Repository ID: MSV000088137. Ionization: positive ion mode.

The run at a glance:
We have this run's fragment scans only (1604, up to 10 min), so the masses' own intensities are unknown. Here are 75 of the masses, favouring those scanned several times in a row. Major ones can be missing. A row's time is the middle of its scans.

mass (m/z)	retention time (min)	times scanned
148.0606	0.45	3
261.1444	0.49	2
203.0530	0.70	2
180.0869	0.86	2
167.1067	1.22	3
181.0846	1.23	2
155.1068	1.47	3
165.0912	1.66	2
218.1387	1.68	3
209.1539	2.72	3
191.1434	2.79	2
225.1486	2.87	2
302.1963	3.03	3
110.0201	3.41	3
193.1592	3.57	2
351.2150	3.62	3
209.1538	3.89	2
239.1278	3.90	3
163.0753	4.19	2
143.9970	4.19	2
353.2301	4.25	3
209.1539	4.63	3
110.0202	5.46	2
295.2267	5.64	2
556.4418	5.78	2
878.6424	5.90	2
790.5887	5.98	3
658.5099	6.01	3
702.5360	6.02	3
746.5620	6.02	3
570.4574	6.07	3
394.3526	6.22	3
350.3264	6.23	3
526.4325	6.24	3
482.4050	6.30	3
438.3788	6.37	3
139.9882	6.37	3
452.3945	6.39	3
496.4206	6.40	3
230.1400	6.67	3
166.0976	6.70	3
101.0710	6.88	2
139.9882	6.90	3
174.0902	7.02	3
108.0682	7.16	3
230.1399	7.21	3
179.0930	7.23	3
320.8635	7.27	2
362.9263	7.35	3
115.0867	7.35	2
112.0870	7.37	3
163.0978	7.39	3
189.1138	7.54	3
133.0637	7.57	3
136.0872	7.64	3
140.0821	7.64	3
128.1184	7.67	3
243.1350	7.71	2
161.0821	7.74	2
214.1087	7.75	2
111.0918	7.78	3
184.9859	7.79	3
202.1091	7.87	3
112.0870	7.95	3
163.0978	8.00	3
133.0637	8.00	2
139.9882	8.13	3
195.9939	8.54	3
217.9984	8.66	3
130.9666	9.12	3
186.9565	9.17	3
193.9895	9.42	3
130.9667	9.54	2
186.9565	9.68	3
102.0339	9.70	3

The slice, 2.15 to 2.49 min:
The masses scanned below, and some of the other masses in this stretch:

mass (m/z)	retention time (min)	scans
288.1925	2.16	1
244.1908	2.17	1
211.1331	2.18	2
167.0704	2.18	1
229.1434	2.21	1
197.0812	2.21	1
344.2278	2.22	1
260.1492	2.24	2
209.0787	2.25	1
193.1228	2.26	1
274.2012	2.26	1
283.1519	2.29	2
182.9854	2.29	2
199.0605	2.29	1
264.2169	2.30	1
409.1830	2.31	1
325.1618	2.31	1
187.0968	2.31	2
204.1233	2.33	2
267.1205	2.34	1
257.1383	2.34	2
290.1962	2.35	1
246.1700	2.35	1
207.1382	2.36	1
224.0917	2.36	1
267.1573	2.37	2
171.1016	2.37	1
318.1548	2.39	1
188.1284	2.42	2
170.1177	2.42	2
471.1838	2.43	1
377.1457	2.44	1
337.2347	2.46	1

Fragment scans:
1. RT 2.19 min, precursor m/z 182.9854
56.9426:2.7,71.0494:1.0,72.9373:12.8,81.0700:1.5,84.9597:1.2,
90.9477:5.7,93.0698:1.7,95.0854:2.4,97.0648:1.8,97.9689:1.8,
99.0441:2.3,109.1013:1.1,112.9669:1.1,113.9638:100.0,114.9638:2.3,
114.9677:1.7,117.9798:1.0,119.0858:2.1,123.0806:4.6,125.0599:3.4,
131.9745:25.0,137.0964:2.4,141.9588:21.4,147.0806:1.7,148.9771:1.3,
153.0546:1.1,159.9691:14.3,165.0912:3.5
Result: Reads as inorganic or metal-containing ion.

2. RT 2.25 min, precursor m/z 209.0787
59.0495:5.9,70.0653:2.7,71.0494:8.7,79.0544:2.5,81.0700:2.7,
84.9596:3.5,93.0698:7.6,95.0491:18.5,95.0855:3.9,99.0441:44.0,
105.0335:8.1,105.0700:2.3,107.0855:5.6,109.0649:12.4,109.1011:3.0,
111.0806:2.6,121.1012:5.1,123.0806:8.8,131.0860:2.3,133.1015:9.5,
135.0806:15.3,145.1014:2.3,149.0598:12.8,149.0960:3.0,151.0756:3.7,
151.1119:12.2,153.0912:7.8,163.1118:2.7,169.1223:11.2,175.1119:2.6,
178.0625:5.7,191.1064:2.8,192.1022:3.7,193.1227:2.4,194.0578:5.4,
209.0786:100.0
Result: Small ions: 123.0806 C8H11O+, 109.0649 C7H9O+, 99.0441 C5H7O2+, 95.0491 C6H7O+, 71.0494 C4H7O+. No formula scored well. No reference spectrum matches.

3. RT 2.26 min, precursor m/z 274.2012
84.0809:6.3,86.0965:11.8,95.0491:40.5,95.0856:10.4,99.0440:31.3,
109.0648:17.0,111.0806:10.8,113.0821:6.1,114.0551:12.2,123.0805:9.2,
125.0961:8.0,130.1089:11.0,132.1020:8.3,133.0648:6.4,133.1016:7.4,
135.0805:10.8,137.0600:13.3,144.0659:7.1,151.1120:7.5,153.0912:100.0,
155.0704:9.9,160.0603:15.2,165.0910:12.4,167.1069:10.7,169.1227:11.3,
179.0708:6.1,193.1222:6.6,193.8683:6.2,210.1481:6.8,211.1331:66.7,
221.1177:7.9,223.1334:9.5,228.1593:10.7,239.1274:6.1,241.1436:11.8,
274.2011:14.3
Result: Neutral losses: C2H6O to 228.1593. Assigned product ions: 211.1331 C12H19O3+, 109.0648 C7H9O+, 99.0440 C5H7O2+, 95.0491 C6H7O+. Best ion formula, uncertain: C14H28NO4+.

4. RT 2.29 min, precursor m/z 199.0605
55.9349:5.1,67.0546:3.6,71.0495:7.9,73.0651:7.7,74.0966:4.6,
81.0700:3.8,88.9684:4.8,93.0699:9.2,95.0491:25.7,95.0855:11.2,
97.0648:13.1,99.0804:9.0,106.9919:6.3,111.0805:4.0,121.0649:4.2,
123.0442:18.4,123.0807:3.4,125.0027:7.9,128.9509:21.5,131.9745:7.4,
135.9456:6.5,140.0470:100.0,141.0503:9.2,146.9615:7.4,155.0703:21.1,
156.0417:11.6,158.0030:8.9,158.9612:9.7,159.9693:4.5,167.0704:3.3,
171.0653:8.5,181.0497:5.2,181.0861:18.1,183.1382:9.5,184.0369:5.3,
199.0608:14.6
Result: Neutral losses: CO2 to 155.0703. Fragments: 155.0703 C8H11O3+, 123.0442 C7H7O2+, 95.0491 C6H7O+. [M+H]+ of C9H10O5; a weak lead is Syringic acid, COc1cc(C(=O)O)cc(OC)c1O or something close to it.
Structure candidates for C9H10O5 [M+H]+, most likely first:
21% Syringic acid, COc1cc(C(=O)O)cc(OC)c1O
12% 3-Hydroxy-4,5-dimethoxybenzoic acid, COc1cc(C(=O)O)cc(O)c1OC
67% not listed

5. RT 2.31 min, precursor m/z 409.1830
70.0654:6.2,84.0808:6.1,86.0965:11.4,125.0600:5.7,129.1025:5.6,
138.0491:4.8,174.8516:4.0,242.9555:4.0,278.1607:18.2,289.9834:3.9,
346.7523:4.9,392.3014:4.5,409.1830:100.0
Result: Small ions: 129.1025 C6H13N2O+, 125.0600 C7H9O2+, 86.0965 C5H12N+, 84.0808 C5H10N+, 70.0654 C4H8N+. Ranked ion formulas (unconfirmed): C17H25N6O6+ 0.13. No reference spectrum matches.

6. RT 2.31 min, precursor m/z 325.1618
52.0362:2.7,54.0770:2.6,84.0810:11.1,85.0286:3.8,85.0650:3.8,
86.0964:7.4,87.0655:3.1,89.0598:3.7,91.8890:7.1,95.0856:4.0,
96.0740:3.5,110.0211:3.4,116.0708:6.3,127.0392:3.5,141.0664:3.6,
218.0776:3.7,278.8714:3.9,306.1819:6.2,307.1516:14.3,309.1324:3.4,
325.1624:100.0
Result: Neutral losses: H2O to 307.1516. Small ions: 116.0708 C5H10NO2+, 95.0856 C7H11+, 86.0964 C5H12N+, 85.0286 C4H5O2+, 84.0810 C5H10N+. No formula scored well. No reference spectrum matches.

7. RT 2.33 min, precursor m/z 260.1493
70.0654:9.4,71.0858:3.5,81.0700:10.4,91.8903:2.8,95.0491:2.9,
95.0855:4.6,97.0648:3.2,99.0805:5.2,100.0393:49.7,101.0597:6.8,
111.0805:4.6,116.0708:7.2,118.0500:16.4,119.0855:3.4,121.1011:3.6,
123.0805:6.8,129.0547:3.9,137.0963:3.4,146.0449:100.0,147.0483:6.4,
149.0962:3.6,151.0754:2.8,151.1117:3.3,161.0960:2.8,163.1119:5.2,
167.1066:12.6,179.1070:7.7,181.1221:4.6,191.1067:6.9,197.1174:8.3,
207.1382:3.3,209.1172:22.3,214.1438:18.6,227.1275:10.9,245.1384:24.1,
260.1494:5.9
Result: Fragments: 214.1438 C11H20NO3+, 146.0449 C5H8NO4+, 100.0393 C4H6NO2+. C12H22NO5+; most likely C12H21NO5 as [M+H]+. No structure assigned.

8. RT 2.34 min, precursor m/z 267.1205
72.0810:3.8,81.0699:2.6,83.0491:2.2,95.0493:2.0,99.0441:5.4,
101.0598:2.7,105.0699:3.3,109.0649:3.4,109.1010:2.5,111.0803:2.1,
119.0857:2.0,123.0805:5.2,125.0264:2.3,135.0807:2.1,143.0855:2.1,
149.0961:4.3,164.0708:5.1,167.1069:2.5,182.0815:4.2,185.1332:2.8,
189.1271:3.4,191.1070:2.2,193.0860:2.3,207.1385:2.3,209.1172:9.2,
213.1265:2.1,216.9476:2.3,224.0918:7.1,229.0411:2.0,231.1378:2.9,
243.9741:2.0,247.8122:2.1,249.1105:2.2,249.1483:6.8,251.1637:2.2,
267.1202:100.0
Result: Neutral losses: H2O to 249.1105. C12H20NaO5+; most likely C12H20O5 as [M+Na]+. No structure assigned. A better scan would help confirm this.

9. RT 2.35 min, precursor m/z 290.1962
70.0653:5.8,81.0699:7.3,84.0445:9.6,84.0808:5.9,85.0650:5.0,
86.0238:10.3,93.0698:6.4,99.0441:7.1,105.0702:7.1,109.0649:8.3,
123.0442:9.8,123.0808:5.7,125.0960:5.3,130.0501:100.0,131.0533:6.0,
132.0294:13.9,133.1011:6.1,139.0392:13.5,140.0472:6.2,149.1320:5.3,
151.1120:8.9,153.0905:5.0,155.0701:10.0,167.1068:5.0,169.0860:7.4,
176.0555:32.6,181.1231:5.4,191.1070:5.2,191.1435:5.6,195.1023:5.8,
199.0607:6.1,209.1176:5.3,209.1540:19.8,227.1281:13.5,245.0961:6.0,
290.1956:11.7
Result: Assigned ions: 227.1281 C12H19O4+, 209.1540 C13H21O2+, 176.0555 C6H10NO5+, 139.0392 C7H7O3+, 132.0294 C4H6NO4+, 130.0501 C5H8NO3+. Best ion formula, uncertain: C14H28NO5+.

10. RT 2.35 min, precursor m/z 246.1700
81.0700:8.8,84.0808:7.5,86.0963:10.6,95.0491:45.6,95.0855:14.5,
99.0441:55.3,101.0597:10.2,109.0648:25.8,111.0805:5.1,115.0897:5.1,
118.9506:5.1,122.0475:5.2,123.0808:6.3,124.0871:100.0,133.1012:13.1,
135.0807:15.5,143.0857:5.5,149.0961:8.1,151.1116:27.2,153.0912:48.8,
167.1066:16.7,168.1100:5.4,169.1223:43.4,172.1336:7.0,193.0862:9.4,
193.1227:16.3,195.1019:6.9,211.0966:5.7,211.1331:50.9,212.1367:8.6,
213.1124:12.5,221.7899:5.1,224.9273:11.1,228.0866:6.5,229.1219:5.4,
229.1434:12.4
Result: Neutral losses: NH3 to 229.1434, H2O + NH3 to 211.1331. Assigned product ions: 211.1331 C12H19O3+, 99.0441 C5H7O2+. C12H24NO4+; most likely C12H20O4 as [M+NH4]+. No structure assigned.

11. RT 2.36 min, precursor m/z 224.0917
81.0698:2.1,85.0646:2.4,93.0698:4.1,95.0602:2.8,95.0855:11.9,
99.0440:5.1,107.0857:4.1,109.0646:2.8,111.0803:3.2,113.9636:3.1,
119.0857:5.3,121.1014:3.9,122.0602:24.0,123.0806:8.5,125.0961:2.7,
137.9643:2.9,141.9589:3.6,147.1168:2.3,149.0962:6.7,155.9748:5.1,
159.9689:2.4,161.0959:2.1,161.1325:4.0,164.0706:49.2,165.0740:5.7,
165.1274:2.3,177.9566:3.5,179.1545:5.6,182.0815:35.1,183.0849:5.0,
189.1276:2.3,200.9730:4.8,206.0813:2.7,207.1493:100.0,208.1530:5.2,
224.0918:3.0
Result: Neutral losses: C2H2O to 182.0815, C2H4O2 to 164.0706. Fragment formulas: 182.0815 C9H12NO3+, 164.0706 C9H10NO2+, 149.0962 C10H13O+, 123.0806 C8H11O+, 122.0602 C7H8NO+, 95.0855 C7H11+. C11H14NO4+; most likely C11H13NO4 as [M+H]+. No structure assigned.

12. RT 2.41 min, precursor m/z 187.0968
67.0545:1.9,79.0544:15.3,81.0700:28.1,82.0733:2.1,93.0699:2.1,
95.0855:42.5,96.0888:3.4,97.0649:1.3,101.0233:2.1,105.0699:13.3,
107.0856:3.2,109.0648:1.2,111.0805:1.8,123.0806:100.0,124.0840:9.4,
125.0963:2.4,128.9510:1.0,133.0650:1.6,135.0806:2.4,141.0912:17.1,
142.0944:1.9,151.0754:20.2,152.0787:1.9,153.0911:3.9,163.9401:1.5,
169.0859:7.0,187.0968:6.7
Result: Ion formula C9H15O4+; adduct and structure open.

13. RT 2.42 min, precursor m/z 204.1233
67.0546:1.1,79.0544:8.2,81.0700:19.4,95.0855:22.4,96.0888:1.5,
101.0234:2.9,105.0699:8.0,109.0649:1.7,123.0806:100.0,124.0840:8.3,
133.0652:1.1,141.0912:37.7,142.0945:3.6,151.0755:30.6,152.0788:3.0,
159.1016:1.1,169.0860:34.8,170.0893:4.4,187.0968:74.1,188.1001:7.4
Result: Fragments: 187.0968 C9H15O4+, 169.0860 C9H13O3+, 151.0755 C9H11O2+, 141.0912 C8H13O2+, 123.0806 C8H11O+, 95.0855 C7H11+. Ion formula C9H18NO4+; adduct and structure open.

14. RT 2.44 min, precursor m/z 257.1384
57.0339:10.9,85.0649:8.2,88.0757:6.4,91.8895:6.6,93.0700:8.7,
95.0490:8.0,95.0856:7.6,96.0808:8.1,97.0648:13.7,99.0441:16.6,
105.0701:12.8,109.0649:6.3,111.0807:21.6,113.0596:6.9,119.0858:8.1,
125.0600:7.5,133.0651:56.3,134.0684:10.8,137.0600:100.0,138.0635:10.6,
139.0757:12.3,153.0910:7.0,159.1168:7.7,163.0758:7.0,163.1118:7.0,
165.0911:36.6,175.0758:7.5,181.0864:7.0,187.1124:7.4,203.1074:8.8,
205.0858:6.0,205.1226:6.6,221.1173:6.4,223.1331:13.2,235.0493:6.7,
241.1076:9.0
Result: Assigned product ions: 137.0600 C8H9O2+, 133.0651 C9H9O+. C13H21O5+; most likely C13H20O5 as [M+H]+. No structure assigned.
Structure candidates for C13H20O5 [M+H]+, most likely first:
17% 2-[4-(3-Hydroxypropyl)-2-methoxyphenoxy]-1,3-propanediol, COc1cc(CCCO)ccc1OC(CO)CO
83% not listed

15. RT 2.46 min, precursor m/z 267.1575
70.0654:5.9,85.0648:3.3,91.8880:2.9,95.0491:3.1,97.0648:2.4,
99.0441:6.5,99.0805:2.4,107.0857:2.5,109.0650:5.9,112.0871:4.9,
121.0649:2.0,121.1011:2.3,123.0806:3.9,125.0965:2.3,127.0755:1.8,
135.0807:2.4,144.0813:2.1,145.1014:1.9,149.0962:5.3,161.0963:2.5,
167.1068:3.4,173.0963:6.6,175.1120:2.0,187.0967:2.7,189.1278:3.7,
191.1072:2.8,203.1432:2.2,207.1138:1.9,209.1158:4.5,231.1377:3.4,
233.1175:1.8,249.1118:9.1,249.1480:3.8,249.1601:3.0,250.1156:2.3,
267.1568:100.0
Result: Neutral losses: H2O to 249.1480, 2 H2O to 231.1377. Small ions: 149.0962 C10H13O+, 112.0871 C5H10N3+, 109.0650 C7H9O+, 99.0441 C5H7O2+, 70.0654 C4H8N+. No formula scored well. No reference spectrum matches.

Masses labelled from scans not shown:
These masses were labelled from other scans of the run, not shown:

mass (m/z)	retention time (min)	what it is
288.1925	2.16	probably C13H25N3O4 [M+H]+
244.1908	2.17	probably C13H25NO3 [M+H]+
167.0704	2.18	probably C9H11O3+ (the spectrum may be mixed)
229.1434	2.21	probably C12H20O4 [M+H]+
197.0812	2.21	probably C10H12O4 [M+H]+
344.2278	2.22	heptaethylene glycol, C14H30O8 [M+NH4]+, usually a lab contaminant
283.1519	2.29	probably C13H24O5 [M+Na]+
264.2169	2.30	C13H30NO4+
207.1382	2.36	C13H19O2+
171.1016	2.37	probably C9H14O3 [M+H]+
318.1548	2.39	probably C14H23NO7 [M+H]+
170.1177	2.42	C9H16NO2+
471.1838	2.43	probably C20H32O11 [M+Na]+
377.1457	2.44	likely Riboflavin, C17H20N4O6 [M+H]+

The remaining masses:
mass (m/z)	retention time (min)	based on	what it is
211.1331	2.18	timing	probably [M+H-H2O]+ of the molecule that gives 229.1434 (C12H20O4)
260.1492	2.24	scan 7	probably C12H21NO5 [M+H]+
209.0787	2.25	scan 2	no label
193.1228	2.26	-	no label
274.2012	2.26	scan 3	tentatively C14H28NO4+
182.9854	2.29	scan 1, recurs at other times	probably an inorganic or metal-containing ion (perhaps background, or a peak's tail)
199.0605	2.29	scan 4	tentatively Syringic acid or an isomer, C9H10O5 [M+H]+
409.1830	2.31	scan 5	no label
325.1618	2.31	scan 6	no label
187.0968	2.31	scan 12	C9H15O4+
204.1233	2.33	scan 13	C9H18NO4+
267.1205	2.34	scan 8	probably C12H20O5 [M+Na]+
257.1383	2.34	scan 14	probably C13H20O5 [M+H]+
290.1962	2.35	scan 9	tentatively C14H28NO5+
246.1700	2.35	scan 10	probably C12H20O4 [M+NH4]+
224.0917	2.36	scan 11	probably C11H13NO4 [M+H]+
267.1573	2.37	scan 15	no label
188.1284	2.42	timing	probably [M+NH4]+ of the molecule that gives 171.1016 (C9H14O3)
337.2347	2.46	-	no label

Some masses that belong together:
- At 2.21 min, 2 masses probably come from one molecule, C12H20O4: 229.1434 [M+H]+ and 211.1331 [M+H-H2O]+.
- At 2.37 min, 2 masses probably come from one molecule, C9H14O3: 171.1016 [M+H]+ and 188.1284 [M+NH4]+.